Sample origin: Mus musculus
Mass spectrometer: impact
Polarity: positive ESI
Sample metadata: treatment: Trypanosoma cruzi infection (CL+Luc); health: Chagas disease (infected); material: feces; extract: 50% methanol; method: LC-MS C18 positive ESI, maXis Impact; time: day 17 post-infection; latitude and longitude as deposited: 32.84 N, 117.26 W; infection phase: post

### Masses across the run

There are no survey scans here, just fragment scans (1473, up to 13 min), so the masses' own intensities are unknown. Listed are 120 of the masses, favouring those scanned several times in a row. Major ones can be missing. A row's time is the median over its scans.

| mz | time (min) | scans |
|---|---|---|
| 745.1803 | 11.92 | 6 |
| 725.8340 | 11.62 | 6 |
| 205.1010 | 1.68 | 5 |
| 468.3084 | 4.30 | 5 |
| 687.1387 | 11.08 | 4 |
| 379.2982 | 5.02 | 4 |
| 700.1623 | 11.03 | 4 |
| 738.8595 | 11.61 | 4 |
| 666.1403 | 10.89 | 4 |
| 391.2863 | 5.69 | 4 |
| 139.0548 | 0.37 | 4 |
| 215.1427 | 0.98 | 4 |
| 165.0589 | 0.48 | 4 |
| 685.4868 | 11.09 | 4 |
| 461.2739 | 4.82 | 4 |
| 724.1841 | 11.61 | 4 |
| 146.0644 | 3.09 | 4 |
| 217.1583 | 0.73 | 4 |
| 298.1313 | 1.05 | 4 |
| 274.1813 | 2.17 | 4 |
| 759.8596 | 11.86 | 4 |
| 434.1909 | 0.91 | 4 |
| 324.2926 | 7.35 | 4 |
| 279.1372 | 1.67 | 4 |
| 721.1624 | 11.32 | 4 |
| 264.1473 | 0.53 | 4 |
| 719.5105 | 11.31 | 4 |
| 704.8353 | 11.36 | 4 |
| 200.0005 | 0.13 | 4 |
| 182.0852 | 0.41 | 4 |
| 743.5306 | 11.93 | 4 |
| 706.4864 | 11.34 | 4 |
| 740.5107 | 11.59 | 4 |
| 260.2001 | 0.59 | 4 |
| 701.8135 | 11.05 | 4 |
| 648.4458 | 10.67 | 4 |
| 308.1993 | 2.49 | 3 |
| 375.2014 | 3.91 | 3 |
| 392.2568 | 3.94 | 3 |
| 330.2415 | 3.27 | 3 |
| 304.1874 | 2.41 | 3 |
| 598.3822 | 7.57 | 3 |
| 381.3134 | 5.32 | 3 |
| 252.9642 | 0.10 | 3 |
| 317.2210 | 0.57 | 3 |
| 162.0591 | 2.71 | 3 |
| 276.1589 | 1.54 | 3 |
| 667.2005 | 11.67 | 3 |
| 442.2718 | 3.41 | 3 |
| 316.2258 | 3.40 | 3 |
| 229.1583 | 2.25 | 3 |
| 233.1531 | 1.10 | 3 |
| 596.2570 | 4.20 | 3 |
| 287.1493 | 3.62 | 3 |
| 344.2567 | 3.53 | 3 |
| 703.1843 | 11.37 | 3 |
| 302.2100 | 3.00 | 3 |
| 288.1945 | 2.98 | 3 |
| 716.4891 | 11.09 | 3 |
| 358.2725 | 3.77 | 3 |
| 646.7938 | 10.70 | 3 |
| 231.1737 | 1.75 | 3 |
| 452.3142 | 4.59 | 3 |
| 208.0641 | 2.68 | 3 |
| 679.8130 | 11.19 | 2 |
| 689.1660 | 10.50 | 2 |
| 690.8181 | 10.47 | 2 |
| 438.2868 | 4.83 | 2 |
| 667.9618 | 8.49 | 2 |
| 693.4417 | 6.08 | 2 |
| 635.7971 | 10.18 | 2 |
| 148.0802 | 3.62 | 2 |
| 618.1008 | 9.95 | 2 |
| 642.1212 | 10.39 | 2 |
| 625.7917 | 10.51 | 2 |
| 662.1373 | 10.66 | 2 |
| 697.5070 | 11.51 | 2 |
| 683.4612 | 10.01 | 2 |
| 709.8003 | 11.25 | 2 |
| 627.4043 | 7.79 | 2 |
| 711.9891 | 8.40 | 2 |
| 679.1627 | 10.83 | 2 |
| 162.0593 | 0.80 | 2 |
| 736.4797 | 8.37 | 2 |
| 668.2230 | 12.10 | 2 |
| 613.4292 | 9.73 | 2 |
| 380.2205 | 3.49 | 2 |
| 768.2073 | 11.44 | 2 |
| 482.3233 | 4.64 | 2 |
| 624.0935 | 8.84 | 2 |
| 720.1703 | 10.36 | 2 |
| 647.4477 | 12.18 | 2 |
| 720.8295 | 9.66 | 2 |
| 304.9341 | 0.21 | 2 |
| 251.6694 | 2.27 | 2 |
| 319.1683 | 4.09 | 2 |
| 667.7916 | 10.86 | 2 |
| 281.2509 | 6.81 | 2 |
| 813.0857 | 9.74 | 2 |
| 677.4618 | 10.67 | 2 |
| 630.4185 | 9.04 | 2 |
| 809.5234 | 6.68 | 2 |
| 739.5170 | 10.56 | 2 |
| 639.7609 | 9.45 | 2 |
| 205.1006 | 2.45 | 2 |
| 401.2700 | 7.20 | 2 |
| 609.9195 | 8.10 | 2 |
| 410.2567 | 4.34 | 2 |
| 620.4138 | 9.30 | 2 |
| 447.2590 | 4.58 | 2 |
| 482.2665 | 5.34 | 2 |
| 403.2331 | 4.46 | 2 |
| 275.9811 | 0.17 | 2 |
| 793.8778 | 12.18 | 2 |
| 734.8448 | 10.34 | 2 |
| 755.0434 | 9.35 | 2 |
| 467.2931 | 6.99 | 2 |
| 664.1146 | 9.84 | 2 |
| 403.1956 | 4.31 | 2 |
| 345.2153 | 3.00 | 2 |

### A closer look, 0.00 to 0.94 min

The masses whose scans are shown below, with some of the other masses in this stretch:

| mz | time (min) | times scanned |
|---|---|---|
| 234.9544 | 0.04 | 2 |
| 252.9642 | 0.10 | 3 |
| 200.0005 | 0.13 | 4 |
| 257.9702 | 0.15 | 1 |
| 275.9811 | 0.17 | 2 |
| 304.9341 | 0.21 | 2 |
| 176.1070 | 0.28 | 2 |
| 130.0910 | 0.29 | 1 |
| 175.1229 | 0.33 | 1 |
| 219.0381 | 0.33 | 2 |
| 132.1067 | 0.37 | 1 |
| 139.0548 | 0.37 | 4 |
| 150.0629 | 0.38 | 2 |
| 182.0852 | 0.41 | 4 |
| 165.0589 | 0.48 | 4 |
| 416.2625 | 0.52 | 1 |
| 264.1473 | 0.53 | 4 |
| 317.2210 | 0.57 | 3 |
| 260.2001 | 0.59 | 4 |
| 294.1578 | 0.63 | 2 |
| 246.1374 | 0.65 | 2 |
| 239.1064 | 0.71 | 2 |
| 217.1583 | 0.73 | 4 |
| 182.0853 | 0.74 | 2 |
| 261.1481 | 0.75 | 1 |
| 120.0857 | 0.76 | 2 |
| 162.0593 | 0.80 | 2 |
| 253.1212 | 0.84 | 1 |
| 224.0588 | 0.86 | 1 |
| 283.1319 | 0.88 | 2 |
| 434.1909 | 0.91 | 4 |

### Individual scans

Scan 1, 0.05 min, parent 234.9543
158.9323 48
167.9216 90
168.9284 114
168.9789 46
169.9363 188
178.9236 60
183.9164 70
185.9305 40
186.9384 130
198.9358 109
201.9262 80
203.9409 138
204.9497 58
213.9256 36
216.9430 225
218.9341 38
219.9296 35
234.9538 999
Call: Likely inorganic or metal-containing ion. This scan alone may not settle the call.

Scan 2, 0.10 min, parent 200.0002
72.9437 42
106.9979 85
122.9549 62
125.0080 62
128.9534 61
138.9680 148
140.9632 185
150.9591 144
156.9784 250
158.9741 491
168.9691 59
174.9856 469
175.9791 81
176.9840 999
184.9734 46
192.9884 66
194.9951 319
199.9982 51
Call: Likely inorganic or metal-containing ion.

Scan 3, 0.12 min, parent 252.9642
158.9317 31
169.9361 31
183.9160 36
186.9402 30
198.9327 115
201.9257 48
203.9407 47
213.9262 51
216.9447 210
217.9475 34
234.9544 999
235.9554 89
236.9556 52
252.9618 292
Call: Likely inorganic or metal-containing ion.

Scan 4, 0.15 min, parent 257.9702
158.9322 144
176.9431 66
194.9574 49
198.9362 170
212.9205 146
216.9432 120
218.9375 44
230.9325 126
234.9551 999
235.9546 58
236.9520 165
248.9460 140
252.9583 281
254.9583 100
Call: Likely inorganic or metal-containing ion.

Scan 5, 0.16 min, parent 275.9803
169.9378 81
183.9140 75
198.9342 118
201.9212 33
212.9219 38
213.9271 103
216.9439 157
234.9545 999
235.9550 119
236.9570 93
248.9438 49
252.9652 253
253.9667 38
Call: Likely inorganic or metal-containing ion.

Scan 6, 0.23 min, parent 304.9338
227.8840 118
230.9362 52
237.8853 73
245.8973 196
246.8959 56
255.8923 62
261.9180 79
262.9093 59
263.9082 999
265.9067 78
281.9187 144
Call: Likely inorganic or metal-containing ion.

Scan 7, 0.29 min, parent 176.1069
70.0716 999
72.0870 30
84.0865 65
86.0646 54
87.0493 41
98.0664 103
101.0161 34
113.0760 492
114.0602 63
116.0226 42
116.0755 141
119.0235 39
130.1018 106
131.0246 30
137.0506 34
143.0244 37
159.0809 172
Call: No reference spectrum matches. No confident formula. Precursor loses NH3 to 159.0809, CH2O2 to 130.1018.

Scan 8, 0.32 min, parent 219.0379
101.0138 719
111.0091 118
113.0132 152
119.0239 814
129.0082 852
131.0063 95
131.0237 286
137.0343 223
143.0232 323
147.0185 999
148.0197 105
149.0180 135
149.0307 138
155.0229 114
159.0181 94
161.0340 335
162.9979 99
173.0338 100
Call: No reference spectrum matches. No confident formula. Precursor loses CH2O2 + H2O to 155.0229.

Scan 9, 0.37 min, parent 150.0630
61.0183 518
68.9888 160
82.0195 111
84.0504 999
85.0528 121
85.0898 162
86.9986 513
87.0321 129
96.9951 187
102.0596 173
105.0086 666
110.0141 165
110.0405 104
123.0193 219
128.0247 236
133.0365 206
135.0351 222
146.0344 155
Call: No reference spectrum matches. No confident formula. Precursor loses NH3 to 133.0365, CH4S to 102.0596.

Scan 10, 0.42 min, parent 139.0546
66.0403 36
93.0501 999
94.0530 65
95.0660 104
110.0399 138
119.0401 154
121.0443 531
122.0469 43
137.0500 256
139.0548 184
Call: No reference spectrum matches. Candidate ion formulas, none certain: C3H11N2O2S+ 0.39. Precursor loses H2O to 121.0443, CH2O2 to 93.0501.

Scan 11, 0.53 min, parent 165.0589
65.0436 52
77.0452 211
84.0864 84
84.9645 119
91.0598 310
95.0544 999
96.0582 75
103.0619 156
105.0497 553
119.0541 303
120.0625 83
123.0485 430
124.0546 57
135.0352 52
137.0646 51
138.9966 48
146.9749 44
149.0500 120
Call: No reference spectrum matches. No confident formula. Precursor loses C2H2O to 123.0485, CH2O2 to 119.0541.

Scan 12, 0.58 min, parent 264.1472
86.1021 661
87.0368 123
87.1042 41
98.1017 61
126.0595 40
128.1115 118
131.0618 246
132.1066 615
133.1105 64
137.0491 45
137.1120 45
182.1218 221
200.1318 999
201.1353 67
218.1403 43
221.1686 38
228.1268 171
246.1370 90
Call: Best ion formula, uncertain: C11H22NO6+. This scan alone may not settle the call. Some main peaks are unassigned, so the spectrum may be mixed.

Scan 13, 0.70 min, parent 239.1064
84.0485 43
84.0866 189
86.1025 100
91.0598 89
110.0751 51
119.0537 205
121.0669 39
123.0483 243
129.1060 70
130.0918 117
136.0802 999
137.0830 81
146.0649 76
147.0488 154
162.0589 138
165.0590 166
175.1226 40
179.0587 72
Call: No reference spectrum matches. Candidate ion formulas, none certain: C8H19N2O4S+ 0.13.

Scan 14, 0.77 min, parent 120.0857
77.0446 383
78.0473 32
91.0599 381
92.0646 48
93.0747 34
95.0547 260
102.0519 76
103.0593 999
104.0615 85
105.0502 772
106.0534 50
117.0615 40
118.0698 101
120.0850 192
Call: Best ion formula, uncertain: C5H14NS+. This spectrum alone may not be enough to confirm it. Some main peaks are unassigned, so the spectrum may be mixed.

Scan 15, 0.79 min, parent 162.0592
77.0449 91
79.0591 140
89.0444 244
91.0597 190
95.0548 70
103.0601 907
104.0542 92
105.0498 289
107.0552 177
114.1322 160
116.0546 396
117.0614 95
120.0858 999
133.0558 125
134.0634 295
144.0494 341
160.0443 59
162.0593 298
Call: Best ion formula, uncertain: C6H12NO2S+. This scan alone may not settle the call. Some main peaks are unassigned, so the spectrum may be mixed.

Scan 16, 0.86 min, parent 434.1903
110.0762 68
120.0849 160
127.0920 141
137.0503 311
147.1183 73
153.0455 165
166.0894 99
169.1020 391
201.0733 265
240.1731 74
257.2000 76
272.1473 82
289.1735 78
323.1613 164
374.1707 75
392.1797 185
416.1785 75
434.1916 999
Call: Likely formula C17H31N5O4S2 ([M+H]+, ion C17H32N5O4S2+). This scan alone may not settle the call.

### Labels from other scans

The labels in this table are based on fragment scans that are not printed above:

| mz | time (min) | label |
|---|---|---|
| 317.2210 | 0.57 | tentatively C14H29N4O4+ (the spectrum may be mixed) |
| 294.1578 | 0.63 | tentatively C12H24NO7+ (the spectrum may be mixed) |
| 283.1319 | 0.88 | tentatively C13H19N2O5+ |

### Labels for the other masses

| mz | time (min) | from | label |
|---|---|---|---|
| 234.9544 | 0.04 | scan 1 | probably an inorganic or metal-containing ion |
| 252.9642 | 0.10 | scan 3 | probably an inorganic or metal-containing ion |
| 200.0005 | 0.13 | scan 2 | probably an inorganic or metal-containing ion |
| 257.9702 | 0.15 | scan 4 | probably an inorganic or metal-containing ion |
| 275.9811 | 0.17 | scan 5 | probably an inorganic or metal-containing ion |
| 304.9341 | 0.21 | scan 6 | probably an inorganic or metal-containing ion |
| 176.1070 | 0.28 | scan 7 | no label |
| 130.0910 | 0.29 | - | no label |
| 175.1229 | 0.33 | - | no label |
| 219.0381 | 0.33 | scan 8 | no label |
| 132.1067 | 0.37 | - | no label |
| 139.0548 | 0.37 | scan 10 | no label |
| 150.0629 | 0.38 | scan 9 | no label |
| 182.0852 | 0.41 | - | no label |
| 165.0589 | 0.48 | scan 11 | no label |
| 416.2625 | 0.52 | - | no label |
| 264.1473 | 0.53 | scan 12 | tentatively C11H22NO6+ (the spectrum may be mixed) |
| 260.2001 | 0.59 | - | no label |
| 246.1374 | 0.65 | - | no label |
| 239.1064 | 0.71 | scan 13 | no label |
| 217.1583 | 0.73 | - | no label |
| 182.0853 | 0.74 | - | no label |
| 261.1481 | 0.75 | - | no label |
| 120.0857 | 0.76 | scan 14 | tentatively C5H14NS+ (the spectrum may be mixed) |
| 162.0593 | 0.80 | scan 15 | tentatively C6H12NO2S+ (the spectrum may be mixed) |
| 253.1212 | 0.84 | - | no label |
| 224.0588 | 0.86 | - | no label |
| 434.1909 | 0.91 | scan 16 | probably C17H31N5O4S2 [M+H]+ |